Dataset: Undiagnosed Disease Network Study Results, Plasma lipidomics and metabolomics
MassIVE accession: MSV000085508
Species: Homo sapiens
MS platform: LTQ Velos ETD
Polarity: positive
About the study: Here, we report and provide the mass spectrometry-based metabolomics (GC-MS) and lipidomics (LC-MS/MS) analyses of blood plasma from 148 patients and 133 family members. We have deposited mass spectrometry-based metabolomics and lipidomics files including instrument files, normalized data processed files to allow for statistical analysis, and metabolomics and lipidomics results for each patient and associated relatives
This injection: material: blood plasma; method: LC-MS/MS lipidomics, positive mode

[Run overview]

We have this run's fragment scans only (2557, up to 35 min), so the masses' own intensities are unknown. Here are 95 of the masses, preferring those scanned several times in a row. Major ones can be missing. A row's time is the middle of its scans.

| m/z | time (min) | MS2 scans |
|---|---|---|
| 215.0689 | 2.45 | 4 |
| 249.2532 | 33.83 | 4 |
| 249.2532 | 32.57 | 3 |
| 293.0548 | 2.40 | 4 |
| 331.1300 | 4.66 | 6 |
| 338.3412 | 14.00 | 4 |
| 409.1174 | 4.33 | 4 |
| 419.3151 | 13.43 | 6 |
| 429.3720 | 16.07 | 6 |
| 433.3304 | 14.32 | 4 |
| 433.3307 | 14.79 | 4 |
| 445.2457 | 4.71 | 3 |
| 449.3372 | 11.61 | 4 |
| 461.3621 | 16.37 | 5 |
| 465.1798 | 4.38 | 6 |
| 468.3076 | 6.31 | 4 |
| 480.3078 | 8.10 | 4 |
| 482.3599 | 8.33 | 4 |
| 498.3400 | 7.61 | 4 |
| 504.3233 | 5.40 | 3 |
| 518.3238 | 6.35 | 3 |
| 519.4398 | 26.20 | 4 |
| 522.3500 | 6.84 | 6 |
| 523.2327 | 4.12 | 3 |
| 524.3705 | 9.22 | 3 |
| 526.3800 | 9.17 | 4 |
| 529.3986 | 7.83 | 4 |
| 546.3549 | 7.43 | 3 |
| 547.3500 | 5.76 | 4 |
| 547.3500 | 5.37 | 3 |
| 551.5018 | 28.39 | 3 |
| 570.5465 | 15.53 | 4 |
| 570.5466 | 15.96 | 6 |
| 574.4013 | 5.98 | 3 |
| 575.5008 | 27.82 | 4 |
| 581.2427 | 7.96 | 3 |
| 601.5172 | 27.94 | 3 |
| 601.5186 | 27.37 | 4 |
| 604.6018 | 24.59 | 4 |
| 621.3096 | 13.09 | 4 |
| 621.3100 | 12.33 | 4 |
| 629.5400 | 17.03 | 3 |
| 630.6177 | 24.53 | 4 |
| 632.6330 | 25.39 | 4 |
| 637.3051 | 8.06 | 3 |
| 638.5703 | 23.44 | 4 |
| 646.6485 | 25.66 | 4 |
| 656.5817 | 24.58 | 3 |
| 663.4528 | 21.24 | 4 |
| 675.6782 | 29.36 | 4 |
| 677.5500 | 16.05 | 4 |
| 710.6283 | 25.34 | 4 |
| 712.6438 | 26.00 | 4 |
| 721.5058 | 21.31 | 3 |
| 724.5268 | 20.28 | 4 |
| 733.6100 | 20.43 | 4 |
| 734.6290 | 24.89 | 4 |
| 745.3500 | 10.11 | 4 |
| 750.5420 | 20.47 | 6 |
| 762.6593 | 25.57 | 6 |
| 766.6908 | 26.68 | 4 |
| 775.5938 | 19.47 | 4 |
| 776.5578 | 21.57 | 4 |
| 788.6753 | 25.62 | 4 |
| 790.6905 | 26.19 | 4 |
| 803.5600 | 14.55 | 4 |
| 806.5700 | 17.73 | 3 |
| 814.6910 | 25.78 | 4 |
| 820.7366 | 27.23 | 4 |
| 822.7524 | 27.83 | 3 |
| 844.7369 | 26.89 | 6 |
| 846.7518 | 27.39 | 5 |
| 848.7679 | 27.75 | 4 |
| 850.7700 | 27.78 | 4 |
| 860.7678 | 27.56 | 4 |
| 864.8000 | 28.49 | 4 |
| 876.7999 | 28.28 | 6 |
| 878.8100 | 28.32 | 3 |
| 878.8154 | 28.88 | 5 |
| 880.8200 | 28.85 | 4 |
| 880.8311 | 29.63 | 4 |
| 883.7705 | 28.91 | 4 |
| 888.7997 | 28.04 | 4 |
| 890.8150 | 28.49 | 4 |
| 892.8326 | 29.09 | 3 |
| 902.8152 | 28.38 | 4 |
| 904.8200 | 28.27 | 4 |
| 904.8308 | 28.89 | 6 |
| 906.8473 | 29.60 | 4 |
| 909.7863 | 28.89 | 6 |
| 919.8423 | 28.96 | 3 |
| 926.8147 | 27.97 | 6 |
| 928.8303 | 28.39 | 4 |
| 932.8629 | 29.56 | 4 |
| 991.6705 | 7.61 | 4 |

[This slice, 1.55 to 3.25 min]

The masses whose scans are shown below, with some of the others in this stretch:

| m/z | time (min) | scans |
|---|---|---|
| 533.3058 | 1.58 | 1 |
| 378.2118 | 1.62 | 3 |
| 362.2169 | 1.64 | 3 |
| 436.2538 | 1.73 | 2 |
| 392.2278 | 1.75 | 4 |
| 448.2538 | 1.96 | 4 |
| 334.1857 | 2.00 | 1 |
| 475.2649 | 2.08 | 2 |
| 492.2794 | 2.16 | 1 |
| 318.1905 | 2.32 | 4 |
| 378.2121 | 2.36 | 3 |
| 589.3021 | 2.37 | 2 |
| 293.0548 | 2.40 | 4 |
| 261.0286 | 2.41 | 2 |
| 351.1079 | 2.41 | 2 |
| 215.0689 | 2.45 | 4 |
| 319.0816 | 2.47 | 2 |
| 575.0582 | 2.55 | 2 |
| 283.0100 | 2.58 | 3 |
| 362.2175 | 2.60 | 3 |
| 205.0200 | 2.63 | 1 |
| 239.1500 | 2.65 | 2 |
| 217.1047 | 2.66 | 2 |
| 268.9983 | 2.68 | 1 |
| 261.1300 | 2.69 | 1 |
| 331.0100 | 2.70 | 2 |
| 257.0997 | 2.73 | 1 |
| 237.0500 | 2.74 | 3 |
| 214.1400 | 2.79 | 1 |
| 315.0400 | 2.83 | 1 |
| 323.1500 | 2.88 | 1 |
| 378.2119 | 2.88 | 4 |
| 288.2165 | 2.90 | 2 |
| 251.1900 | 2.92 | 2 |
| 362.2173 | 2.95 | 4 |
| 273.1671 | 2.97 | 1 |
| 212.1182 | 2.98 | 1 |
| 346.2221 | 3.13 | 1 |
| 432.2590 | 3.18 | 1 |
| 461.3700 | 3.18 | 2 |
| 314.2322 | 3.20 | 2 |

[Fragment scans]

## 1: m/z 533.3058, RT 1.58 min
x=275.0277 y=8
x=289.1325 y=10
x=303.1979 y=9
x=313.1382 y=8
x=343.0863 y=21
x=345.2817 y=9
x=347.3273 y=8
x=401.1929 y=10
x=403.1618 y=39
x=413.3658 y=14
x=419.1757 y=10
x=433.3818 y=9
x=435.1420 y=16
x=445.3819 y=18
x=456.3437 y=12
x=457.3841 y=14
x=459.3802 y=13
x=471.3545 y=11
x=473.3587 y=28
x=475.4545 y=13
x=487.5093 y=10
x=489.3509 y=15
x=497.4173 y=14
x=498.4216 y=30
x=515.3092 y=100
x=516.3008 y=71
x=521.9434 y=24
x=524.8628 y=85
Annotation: Best ion formula, uncertain: C28H46NaO8+. This scan alone may not settle the call. Much of the strong signal is not assigned to this ion.

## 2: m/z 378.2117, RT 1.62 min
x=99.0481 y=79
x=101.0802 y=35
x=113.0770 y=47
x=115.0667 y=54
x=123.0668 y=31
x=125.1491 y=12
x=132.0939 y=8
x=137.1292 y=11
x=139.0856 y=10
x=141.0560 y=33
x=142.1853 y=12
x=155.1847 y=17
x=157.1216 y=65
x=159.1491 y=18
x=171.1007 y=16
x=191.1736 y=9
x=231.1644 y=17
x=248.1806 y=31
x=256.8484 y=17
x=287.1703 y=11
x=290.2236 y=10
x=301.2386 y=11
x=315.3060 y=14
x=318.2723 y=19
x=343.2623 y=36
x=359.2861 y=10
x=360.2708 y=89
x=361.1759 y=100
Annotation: Best ion formula, uncertain: C17H32NO8+. This scan alone may not settle the call.

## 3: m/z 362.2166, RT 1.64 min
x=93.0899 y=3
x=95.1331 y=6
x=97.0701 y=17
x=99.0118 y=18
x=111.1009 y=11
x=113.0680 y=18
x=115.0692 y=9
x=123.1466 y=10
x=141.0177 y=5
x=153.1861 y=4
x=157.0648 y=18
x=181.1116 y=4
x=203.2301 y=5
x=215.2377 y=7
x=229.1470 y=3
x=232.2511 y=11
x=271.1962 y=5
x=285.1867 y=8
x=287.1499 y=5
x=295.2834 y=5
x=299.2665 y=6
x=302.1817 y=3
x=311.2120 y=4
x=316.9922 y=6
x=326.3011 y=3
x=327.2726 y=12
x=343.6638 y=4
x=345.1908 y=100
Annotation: Best ion formula, uncertain: C17H32NO7+.
Ranked candidates for C17H28O7 [M+NH4]+: 14% Monic acid A, CC(=CC(=O)O)CC1OCC(CC2OC2C(C)C(C)O)C(O)C1O; 4% CCCC(=O)OC1C(OC)C2OC(C)(C)OC2C2OC(C)(C)OC12; 82% something else
Peak assignments: m/z 141.0177 C6H5O4+; m/z 157.0648 C11H9O+; m/z 215.2377 C14H31O+; m/z 345.1908 C17H29O7+ (loss of NH3)

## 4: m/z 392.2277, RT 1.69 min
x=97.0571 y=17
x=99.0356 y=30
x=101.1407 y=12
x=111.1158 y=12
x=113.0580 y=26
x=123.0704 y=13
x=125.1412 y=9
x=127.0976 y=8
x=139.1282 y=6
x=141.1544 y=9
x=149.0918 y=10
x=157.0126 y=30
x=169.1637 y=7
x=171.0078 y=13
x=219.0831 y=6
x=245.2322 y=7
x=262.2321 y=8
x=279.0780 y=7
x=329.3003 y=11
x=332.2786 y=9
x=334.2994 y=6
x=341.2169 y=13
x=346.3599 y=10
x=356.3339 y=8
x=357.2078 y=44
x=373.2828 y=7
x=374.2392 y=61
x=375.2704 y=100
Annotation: Best ion formula, uncertain: C19H30N5O4+. This scan alone may not settle the call.

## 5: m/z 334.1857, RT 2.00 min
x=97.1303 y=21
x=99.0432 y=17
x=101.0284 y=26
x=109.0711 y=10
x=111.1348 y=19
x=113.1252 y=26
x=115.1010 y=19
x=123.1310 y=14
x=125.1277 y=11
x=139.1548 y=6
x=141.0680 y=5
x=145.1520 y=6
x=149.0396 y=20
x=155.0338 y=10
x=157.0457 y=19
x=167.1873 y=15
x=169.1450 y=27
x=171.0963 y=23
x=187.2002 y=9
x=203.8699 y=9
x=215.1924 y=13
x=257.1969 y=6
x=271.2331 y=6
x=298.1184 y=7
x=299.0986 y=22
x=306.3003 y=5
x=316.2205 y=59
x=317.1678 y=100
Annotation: Best ion formula, uncertain: C15H28NO7+. This scan alone may not settle the call. Much of the strong signal is not assigned to this ion.

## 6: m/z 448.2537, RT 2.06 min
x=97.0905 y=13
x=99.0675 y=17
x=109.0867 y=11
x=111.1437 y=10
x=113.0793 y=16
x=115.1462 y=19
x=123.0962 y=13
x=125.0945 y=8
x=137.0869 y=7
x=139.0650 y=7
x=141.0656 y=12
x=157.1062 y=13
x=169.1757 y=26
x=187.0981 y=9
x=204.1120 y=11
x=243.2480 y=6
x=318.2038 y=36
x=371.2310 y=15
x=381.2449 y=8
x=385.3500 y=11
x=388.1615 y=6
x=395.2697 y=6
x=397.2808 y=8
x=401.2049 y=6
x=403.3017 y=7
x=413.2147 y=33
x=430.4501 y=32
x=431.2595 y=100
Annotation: Fragments with one fitting formula: 141.0656 C6H9N2O2+.

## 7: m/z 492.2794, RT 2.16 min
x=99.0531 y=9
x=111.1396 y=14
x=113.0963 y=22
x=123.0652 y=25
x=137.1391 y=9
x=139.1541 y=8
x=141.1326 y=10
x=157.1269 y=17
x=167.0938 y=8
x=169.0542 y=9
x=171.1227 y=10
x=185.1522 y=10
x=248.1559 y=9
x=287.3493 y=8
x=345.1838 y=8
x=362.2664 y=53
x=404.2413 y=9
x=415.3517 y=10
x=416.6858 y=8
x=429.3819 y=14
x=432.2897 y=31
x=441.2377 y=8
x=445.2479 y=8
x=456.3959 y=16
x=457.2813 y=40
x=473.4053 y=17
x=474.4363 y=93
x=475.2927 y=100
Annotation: Composition C23H42NO10+; not identified further. This scan alone may not settle the call. Much of the strong signal is not assigned to this ion.

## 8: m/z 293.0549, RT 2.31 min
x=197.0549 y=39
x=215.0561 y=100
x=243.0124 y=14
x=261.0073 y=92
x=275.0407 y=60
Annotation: Reads as inorganic or metal-containing ion. This scan alone may not settle the call.

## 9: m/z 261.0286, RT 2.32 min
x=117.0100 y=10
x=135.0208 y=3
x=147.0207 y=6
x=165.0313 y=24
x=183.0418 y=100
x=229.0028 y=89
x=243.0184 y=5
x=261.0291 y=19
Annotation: Reads as metal adduct ion.

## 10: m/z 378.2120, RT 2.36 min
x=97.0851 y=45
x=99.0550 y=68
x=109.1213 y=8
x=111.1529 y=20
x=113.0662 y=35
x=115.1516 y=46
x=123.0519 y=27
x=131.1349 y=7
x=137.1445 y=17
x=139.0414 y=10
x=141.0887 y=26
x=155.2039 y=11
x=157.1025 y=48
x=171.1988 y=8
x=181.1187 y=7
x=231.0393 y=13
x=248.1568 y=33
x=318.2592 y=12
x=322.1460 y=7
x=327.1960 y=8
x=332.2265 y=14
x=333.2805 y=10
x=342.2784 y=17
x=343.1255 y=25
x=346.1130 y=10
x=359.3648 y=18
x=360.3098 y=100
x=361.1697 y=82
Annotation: Fragments with one fitting formula: 99.0550 C4H7N2O+.

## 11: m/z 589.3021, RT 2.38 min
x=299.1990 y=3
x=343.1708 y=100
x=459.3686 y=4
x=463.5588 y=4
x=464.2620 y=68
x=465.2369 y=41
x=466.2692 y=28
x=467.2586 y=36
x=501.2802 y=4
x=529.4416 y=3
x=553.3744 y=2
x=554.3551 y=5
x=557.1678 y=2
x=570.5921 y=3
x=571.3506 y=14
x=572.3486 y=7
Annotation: Composition C33H41N4O6+; not identified further. Class: Tetrapyrroles and derivatives. This scan alone may not settle the call.
Peak assignments: m/z 464.2620 C23H36N4O6+•; m/z 465.2369 C27H33N2O5+; m/z 466.2692 C27H36N3O4+

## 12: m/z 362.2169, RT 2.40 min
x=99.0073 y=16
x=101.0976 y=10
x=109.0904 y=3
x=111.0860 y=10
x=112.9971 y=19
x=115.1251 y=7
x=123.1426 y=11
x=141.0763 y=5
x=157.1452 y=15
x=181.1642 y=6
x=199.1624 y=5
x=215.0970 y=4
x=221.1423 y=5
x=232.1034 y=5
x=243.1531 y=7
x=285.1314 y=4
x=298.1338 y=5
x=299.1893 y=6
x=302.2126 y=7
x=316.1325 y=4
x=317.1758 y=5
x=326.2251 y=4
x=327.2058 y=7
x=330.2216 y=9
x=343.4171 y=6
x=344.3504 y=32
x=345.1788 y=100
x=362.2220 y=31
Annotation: Composition C17H32NO7+; not identified further. This scan alone may not settle the call.

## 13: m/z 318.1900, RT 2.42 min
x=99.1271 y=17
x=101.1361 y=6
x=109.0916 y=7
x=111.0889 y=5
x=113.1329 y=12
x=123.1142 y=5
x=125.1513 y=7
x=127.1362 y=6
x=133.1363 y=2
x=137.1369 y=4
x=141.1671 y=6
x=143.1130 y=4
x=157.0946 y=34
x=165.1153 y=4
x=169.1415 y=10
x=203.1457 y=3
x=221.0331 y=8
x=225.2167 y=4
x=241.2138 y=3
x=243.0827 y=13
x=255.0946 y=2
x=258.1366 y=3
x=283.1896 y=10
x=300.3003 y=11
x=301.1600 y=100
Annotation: Composition C15H28NO6+; not identified further. This scan alone may not settle the call.

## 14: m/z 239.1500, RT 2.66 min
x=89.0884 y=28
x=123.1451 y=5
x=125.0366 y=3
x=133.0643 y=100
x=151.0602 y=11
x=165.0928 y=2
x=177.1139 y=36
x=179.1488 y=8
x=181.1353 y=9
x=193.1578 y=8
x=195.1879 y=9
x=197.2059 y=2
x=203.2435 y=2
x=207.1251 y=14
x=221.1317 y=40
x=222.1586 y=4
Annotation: Mass differences fit CH4O to 207.1251. Fragments with one fitting formula: 151.0602 C5H11O5+.

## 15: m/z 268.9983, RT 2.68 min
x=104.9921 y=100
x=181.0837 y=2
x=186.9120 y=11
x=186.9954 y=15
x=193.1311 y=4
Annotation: Reads as salt cluster ion (C6H9O6Na4+).

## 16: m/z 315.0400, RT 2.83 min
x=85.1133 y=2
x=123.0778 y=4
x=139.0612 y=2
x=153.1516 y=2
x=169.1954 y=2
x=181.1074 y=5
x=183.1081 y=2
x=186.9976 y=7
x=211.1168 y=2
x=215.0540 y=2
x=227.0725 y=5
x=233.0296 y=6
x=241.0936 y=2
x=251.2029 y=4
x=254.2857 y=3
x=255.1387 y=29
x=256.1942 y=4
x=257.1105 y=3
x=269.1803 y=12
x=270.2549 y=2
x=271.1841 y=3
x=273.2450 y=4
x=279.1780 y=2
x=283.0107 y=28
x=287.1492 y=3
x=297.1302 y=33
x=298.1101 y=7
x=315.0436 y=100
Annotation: Fragments with one fitting formula: 139.0612 C5H7N4O+.

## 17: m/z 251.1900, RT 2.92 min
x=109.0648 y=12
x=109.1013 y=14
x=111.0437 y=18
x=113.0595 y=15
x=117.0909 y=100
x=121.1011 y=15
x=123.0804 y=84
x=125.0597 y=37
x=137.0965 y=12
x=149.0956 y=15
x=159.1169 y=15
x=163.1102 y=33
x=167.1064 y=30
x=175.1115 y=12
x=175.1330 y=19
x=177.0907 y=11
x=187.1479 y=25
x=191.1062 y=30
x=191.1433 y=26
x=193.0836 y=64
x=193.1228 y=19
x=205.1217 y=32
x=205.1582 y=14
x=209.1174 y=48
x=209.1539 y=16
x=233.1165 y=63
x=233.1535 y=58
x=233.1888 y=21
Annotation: No confident match or formula.

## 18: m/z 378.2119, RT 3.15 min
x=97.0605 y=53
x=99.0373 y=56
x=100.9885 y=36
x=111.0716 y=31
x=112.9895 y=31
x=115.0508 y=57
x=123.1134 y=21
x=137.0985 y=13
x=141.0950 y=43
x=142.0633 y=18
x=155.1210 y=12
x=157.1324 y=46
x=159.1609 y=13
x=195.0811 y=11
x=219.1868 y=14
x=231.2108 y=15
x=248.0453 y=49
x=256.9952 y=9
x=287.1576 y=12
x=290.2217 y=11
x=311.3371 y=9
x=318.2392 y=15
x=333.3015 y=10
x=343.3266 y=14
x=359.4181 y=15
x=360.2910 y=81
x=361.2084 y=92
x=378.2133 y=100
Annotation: Fragments with one fitting formula: 159.1609 C7H19N4+.

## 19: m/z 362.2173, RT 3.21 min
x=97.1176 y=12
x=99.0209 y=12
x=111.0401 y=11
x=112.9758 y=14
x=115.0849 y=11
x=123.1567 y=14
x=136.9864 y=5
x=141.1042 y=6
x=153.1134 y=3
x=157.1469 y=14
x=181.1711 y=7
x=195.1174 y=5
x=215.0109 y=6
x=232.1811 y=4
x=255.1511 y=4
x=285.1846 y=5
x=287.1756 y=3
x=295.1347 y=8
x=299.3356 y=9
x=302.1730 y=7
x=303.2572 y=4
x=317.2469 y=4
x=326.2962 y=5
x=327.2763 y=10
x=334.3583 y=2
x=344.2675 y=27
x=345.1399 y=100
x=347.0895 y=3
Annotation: Composition C17H32NO7+; not identified further. This scan alone may not settle the call. Much of the strong signal is not assigned to this ion.

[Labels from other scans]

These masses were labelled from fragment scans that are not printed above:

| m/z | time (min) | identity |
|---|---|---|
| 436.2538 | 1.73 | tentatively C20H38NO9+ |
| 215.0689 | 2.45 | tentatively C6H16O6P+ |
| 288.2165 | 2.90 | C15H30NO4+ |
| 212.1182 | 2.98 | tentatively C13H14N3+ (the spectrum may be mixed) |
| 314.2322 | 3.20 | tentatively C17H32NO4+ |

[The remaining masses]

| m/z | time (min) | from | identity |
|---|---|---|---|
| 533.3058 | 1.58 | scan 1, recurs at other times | tentatively C28H46NaO8+ (the spectrum may be mixed) (perhaps background, or a peak's tail) |
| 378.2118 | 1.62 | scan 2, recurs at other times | tentatively C17H32NO8+ (perhaps background, or a peak's tail) |
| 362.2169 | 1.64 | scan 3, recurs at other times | tentatively C17H32NO7+ (perhaps background, or a peak's tail) |
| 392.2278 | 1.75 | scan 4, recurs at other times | tentatively C19H30N5O4+ (perhaps background, or a peak's tail) |
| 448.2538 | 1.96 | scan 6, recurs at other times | unknown (perhaps background, or a peak's tail) |
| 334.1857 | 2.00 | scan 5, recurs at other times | tentatively C15H28NO7+ (the spectrum may be mixed) (perhaps background, or a peak's tail) |
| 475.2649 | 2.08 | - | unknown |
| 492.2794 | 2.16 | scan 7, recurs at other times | probably C23H42NO10+ (the spectrum may be mixed) (perhaps background, or a peak's tail) |
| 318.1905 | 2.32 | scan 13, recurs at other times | probably C15H28NO6+ (perhaps background, or a peak's tail) |
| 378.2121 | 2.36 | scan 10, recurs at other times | unknown (perhaps background, or a peak's tail) |
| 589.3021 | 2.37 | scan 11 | probably C33H41N4O6+ |
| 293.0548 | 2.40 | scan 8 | probably an inorganic or metal-containing ion |
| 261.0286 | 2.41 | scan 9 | probably a metal adduct ion |
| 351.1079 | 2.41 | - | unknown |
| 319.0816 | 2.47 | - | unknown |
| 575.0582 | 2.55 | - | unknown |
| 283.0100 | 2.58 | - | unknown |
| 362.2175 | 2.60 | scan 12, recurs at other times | probably C17H32NO7+ (perhaps background, or a peak's tail) |
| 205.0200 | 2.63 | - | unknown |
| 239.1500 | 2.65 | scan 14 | unknown |
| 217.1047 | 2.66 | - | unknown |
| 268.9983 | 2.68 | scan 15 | probably a salt cluster ion |
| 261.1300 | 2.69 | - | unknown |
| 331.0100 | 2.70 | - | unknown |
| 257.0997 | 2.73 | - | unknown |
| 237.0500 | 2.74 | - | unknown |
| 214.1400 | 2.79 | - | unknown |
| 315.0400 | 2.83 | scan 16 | unknown |
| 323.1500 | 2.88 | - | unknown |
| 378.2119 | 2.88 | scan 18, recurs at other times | unknown (perhaps background, or a peak's tail) |
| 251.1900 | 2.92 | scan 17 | unknown |
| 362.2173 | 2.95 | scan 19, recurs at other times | probably C17H32NO7+ (the spectrum may be mixed) (perhaps background, or a peak's tail) |
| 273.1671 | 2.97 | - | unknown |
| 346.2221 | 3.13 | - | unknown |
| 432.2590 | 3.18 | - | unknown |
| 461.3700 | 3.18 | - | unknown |